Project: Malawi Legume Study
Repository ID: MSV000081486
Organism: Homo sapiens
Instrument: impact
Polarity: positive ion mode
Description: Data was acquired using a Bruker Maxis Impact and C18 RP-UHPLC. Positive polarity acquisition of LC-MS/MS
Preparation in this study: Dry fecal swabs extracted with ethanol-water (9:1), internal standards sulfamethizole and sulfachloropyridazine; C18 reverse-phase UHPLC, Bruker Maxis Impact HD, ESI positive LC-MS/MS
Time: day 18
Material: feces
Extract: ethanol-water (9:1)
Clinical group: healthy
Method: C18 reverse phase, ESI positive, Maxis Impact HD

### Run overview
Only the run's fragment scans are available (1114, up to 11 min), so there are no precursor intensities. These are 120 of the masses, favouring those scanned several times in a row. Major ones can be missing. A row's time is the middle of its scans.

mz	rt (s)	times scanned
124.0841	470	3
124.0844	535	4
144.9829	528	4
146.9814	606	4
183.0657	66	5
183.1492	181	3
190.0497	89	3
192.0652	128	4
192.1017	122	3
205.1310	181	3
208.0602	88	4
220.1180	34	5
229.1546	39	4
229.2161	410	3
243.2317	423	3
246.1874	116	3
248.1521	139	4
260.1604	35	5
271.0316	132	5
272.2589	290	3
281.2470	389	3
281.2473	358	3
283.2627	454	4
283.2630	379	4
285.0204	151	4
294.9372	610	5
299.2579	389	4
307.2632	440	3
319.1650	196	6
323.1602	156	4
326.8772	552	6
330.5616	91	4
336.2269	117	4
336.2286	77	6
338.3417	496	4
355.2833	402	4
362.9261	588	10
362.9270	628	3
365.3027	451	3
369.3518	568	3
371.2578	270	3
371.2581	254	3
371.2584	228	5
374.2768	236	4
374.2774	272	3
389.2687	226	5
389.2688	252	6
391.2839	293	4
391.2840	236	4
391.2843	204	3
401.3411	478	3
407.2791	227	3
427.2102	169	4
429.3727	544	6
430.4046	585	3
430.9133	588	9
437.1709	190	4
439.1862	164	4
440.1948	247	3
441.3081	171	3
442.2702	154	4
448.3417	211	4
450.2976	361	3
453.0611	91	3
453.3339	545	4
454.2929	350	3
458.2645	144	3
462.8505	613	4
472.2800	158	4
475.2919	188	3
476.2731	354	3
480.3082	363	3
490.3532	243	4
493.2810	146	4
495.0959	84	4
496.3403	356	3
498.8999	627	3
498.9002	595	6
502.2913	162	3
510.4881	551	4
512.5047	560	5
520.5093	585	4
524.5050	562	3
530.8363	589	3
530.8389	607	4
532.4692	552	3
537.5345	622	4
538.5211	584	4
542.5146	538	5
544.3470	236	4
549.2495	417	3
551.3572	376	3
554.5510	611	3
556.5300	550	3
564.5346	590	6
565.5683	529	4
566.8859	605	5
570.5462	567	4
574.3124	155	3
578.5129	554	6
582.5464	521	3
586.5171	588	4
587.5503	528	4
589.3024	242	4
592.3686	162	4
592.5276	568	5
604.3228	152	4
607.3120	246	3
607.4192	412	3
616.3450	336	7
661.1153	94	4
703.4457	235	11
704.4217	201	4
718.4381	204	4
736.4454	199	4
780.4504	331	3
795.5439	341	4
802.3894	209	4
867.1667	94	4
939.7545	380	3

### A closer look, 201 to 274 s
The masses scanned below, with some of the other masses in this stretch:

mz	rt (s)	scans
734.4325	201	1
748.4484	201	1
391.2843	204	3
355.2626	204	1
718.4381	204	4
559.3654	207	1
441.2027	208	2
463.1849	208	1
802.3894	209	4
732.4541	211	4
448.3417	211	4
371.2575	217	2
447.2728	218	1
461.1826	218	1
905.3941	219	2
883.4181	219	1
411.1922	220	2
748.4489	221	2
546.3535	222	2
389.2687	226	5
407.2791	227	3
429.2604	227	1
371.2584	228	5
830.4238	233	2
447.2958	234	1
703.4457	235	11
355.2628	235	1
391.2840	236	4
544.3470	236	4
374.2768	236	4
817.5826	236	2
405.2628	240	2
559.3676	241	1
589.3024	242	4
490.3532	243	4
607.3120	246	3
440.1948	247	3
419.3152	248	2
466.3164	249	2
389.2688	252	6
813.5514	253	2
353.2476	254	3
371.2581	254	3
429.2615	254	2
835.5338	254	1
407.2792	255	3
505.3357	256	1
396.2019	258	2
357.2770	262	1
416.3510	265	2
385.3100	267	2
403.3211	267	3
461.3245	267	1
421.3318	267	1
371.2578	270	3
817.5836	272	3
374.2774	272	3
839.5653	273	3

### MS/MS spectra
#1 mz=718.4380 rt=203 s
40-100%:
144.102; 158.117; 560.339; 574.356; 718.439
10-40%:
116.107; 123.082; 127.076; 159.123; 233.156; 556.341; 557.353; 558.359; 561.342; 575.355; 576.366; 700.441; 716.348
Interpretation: Fragments: 574.356 C29H52NO10+, 158.117 C8H16NO2+, 144.102 C7H14NO2+. Tentative composition C36H64NO13+.

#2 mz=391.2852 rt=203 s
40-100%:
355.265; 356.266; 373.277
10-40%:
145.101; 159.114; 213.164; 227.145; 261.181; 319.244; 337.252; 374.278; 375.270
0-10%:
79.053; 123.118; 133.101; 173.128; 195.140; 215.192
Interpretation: Composition C24H39O4+; not identified further. A better scan would help confirm this.

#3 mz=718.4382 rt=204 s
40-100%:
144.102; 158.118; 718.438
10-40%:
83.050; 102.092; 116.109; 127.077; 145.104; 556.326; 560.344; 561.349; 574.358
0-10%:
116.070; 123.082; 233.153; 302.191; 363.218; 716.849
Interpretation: C36H64NO13+; most likely C36H63NO13 as [M+H]+. No structure assigned.

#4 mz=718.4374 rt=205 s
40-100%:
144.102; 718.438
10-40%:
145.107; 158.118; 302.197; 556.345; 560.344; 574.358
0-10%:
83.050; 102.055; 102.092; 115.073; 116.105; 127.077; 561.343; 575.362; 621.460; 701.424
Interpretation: C36H64NO13+; most likely C36H63NO13 as [M+H]+. No structure assigned. Class: Organooxygen compounds.

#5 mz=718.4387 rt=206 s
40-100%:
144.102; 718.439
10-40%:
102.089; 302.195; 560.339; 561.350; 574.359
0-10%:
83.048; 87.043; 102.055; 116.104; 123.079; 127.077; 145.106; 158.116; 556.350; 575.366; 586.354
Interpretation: Fragments: 574.359 C29H52NO10+, 561.350 C25H53O13+, 302.195 C15H28NO5+, 144.102 C7H14NO2+. C36H64NO13+; most likely C36H63NO13 as [M+H]+. No structure assigned.

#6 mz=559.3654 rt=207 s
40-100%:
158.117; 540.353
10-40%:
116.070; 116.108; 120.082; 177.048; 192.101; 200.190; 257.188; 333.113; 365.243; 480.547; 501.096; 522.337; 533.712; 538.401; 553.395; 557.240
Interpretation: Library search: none. Formula: undetermined. By mass alone: 116.070 C5H10NO2+.

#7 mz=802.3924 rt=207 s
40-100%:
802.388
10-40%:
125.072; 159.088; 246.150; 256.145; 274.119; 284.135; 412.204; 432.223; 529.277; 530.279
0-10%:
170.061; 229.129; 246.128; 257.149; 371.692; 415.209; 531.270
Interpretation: C40H52N9O9+; most likely C40H51N9O9 as [M+H]+. No structure assigned. A better scan would help confirm this.

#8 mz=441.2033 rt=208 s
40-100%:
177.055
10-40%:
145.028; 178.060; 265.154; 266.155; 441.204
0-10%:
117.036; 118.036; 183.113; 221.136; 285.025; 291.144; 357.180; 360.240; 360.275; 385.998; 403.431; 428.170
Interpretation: [M+H]+ of C24H28N2O6; best candidate, uncertain: Diferuloyl putrescine, COc1cc(C=CC(=O)NCCCCNC(=O)C=Cc2ccc(O)c(OC)c2)ccc1O.
Ranked candidates for C24H28N2O6 [M+H]+: Diferuloyl putrescine, COc1cc(C=CC(=O)NCCCCNC(=O)C=Cc2ccc(O)c(OC)c2)ccc1O 0.52; COc1cc(C=CC(=O)N(CCCCN)C(=O)C=Cc2ccc(O)c(OC)c2)ccc1O 0.13; COc1cc(C=CC(=O)NCCC(O)CCNC(=O)C=Cc2ccc(O)cc2)ccc1O 0.08; none of these 0.27

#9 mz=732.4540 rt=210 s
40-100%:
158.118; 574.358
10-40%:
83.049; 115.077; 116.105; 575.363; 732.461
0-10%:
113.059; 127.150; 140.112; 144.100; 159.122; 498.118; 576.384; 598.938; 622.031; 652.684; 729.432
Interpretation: Assigned product ions: 574.358 C29H52NO10+, 158.118 C8H16NO2+, 113.059 C6H9O2+, 83.049 C5H7O+. C37H66NO13+; most likely C37H65NO13 as [M+H]+. No structure assigned. Class: Organooxygen compounds.

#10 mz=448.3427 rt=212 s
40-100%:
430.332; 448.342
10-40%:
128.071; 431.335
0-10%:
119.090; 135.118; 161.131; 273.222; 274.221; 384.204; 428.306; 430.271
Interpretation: Composition C27H46NO4+; not identified further. Class: Steroids and steroid derivatives. A better scan would help confirm this.

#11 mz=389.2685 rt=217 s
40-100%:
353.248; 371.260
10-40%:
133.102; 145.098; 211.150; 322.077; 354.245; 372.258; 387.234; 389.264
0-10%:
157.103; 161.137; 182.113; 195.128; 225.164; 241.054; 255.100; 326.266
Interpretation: Fragment formulas: 371.260 C24H35O3+, 353.248 C24H33O2+, 225.164 C17H21+, 133.102 C10H13+. C24H37O4+; most likely C24H36O4 as [M+H]+. No structure assigned.
Ranked candidates: 3,12-Diketocholanic acid, CC(CCC(=O)O)C1CCC2C3CCC4CC(=O)CCC4(C)C3CC(=O)C12C as [M+H]+ 0.25; 3beta,7alpha,12alpha-Trihydroxychol-5-en-24-oic Acid, CC(CCC(=O)O)C1CCC2C3C(O)C=C4CC(O)CCC4(C)C3CC(O)C12C as [M+H-H2O]+ 0.05; none of these 0.70

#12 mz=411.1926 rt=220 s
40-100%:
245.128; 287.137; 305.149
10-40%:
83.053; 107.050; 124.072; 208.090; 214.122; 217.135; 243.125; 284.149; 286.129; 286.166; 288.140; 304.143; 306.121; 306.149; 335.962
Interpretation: [M+H]+ of C23H26N2O5; best candidate, uncertain: COc1cc(C=CC(=O)NCCCCNC(=O)C=Cc2ccc(O)cc2)ccc1O. A better scan would help confirm this.
Ranked candidates for C23H26N2O5 [M+H]+: COc1cc(C=CC(=O)NCCCCNC(=O)C=Cc2ccc(O)cc2)ccc1O 0.55; Coumaroyl feruloylputrescine, COc1cc(C=CC(=O)N(CCCCN)C(=O)C=Cc2ccc(O)cc2)ccc1O 0.03; none of these 0.42

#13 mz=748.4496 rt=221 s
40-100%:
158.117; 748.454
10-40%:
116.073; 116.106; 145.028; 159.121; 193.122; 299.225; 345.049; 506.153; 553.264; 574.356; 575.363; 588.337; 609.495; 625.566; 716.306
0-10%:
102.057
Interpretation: C37H66NO14+; most likely C37H65NO14 as [M+H]+. No structure assigned.
Ranked candidates for C37H65NO14 [M+H]+: erythromycin E, CCC1OC(=O)C2COC3(CC(C)(OC)C(O)C(C)O3)OC2C(C)C(OC2OC(C)CC(N(C)C)C2O)C(C)(O)CC(C)C(=O)C(C)C(O)C1(C)O 0.48; COC1(C)CC2(OCCC3OC(=O)C(C)C(O2)C(C)C(OC2OC(C)CC(N(C)C)C2O)C(C)(O)CC(C)C(=O)C(C)C(O)C3(C)O)OC(C)C1O 0.08; none of these 0.44

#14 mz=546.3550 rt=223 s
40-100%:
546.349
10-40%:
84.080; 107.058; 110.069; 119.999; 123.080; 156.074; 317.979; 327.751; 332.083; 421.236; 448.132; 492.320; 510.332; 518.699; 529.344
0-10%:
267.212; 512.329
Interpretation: Composition C30H48N3O6+; not identified further. A better scan would help confirm this.

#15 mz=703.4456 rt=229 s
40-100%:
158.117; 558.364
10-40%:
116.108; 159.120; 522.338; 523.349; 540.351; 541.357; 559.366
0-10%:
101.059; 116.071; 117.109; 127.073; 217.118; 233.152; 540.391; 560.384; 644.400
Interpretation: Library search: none. Formula: undetermined. By mass alone: 116.108 C6H14NO+, 116.071 C5H10NO2+.

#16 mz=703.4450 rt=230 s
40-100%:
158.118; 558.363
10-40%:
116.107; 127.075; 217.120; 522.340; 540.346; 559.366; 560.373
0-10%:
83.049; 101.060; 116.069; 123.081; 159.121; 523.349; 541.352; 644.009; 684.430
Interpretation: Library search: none. Tentative formulas, best first: C41H59N4O6+ 0.09.

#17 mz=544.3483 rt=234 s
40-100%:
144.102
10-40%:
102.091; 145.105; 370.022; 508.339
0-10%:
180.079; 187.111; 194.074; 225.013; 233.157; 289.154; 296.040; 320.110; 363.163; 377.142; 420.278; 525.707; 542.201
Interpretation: Assigned ions: 363.163 C16H27O9+, 187.111 C13H15O+, 144.102 C7H14NO2+, 102.091 C5H12NO+. Tentative composition C28H50NO9+.

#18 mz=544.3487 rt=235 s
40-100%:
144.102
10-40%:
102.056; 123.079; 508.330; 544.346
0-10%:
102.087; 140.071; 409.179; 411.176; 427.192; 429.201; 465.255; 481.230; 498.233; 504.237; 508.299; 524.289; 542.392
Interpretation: Assigned product ions: 508.330 C28H46NO7+, 144.102 C7H14NO2+, 123.079 C8H11O+. Tentative composition C28H50NO9+.

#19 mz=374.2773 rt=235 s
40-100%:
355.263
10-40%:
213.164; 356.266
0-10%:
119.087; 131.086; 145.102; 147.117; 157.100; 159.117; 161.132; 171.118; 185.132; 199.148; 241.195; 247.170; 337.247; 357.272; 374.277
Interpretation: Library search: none. Formula: undetermined. By mass alone: 159.117 C12H15+, 147.117 C11H15+, 145.102 C11H13+, 119.087 C9H11+.

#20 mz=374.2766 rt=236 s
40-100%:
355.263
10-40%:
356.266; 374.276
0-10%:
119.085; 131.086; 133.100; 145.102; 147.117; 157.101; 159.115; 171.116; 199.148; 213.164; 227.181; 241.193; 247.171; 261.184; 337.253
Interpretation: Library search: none. Formula: undetermined. By mass alone: 147.117 C11H15+, 145.102 C11H13+.

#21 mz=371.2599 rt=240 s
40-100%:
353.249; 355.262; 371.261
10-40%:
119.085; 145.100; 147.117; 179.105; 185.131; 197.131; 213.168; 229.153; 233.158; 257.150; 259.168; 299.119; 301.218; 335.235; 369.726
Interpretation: This mass peaks at the same time as that of scan 11, and together they fit one molecule, C24H36O4, as [M+H]+ there and [M+H-H2O]+ here. The ion is then C24H35O3+.

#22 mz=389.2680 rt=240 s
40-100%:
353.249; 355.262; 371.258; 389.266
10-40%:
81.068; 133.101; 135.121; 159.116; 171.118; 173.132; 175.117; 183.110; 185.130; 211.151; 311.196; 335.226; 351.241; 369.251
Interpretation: Composition C24H37O4+; not identified further.

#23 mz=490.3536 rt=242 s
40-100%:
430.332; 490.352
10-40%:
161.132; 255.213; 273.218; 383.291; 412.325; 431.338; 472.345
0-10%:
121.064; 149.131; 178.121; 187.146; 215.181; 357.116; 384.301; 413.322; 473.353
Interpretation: C29H48NO5+; most likely C29H47NO5 as [M+H]+. No structure assigned. Class: Steroids and steroid derivatives.
Ranked candidates for C29H47NO5 [M+H]+: CC(=O)OC1CC(CO)CNC12OC1CC3C4CCC5CC(O)CCC5(C)C4CCC3(C)C1C2C (in silico) 0.15; CC(=O)OC1CCC2(C)C(CCC3C2CCC2(C)C3CC3OC4(NCC(CO)CC4O)C(C)C32)C1 (in silico) 0.03; none of these 0.82

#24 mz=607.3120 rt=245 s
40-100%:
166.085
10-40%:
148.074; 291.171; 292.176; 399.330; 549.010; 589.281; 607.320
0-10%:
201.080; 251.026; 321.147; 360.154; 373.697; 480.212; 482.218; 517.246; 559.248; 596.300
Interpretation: Tentative composition C33H43N4O7+. A better scan would help confirm this.

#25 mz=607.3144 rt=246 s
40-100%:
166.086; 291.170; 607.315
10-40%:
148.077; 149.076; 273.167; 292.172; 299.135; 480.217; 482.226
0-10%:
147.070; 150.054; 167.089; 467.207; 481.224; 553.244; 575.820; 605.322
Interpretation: Tentative composition C33H43N4O7+. A better scan would help confirm this.

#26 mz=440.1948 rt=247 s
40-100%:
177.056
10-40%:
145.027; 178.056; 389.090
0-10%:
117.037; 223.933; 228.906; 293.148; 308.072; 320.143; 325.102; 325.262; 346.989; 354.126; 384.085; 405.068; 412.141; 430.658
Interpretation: Tentative composition C21H30NO9+. A better scan would help confirm this.

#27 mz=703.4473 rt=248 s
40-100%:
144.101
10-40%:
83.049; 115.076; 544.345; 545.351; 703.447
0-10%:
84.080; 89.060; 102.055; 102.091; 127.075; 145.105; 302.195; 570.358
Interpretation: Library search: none. Formula: undetermined. By mass alone: 115.076 C6H11O2+, 89.060 C4H9O2+.

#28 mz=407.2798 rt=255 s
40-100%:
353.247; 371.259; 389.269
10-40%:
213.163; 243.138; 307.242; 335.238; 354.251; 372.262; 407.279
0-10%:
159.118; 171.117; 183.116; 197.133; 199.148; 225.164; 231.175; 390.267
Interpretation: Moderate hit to 3-alpha-7-beta-12-keto, CC(CCC(=O)O)C1CCC2C3C(O)CC4CC(O)CCC4(C)C3CC(=O)C12C; C24H38O5 as [M+H]+. The formula is firmer than the structure.

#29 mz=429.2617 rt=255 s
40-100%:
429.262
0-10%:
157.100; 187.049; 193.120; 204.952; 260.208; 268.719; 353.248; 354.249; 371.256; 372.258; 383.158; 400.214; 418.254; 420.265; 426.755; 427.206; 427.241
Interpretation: Elutes with scan 28, and the two masses fit one molecule, C24H38O5, as [M+H]+ there and [M+Na]+ here. That would make the ion C24H38NaO5+.

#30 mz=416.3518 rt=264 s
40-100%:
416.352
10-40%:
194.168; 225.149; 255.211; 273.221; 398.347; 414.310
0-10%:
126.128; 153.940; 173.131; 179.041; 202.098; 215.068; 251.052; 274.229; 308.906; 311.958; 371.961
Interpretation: Fragment formulas: 273.221 C19H29O+, 255.211 C19H27+. [M+H]+ of C27H45NO2; a weak lead is Tomatidine, CC1CCC2(NC1)OC1CC3C4CCC5CC(O)CCC5(C)C4CCC3(C)C1C2C or something close to it.

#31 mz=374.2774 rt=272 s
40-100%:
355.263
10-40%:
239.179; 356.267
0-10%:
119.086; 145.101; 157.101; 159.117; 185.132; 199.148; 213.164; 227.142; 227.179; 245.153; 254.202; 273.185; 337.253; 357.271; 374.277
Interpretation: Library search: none. Formula: undetermined. By mass alone: 159.117 C12H15+, 145.101 C11H13+.

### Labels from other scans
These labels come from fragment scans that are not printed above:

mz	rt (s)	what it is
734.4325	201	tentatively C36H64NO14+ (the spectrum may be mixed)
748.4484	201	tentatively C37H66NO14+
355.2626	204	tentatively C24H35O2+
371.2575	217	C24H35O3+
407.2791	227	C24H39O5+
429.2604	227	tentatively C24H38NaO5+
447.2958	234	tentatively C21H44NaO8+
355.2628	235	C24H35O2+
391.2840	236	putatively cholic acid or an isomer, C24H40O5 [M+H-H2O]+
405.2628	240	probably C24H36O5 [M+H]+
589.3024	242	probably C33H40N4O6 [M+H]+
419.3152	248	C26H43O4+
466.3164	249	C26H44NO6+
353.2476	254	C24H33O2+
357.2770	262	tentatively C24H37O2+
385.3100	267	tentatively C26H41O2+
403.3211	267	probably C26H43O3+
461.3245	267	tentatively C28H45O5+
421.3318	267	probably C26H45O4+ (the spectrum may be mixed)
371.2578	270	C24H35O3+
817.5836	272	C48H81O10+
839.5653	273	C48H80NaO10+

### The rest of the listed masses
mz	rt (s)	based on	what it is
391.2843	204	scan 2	probably C24H39O4+
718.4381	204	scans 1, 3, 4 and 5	probably C36H63NO13 [M+H]+
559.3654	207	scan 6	not assigned
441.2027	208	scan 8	tentatively Diferuloyl putrescine, C24H28N2O6 [M+H]+
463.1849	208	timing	probably [M+Na]+ of the molecule that gives 441.2027 (tentatively Diferuloyl putrescine)
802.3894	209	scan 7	probably C40H51N9O9 [M+H]+
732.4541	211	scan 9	probably C37H65NO13 [M+H]+
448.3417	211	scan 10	probably C27H46NO4+
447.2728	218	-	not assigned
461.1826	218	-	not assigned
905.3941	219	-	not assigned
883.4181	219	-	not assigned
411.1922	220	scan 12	tentatively COc1cc(C=CC(=O)NCCCCNC(=O)C=Cc2ccc(O)cc2)ccc1O, C23H26N2O5 [M+H]+
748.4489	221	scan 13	probably C37H65NO14 [M+H]+
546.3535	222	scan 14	probably C30H48N3O6+
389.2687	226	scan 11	probably C24H36O4 [M+H]+
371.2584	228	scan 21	tentatively C24H35O3+
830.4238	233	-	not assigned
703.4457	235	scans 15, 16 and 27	not assigned
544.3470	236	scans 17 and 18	tentatively C28H50NO9+
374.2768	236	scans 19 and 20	not assigned
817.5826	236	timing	probably [2M+H]+ of the molecule that gives 391.2840 (putatively cholic acid or an isomer)
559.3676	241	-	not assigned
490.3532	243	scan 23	probably C29H47NO5 [M+H]+
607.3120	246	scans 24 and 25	tentatively C33H43N4O7+
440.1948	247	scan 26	tentatively C21H30NO9+
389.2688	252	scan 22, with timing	probably [M+H-H2O]+ of the molecule that gives 407.2792 (tentatively 3-alpha-7-beta-12-keto or an isomer)
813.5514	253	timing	probably [2M+H]+ of the molecule that gives 407.2792 (tentatively 3-alpha-7-beta-12-keto or an isomer)
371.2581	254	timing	probably [M+H-2H2O]+ of the molecule that gives 407.2792 (tentatively 3-alpha-7-beta-12-keto or an isomer)
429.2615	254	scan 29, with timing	probably [M+Na]+ of the molecule that gives 407.2792 (tentatively 3-alpha-7-beta-12-keto or an isomer)
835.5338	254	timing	probably [2M+Na]+ of the molecule that gives 407.2792 (tentatively 3-alpha-7-beta-12-keto or an isomer)
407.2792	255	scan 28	tentatively 3-alpha-7-beta-12-keto or an isomer, C24H38O5 [M+H]+
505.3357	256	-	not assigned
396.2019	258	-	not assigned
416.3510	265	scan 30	tentatively Tomatidine or an isomer, C27H45NO2 [M+H]+
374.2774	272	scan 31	not assigned

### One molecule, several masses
- At 208 s, 2 masses probably come from one molecule, tentatively Diferuloyl putrescine (C24H28N2O6): 441.2027 [M+H]+ and 463.1849 [M+Na]+.
- At 236 s, 2 masses probably come from one molecule, putatively cholic acid or an isomer (C24H40O5): 391.2840 [M+H-H2O]+ and 817.5826 [2M+H]+.
- At 255 s, 6 masses probably come from one molecule, tentatively 3-alpha-7-beta-12-keto or an isomer (C24H38O5): 407.2792 [M+H]+, 429.2615 [M+Na]+, 389.2688 [M+H-H2O]+, 371.2581 [M+H-2H2O]+, 813.5514 [2M+H]+ and 835.5338 [2M+Na]+.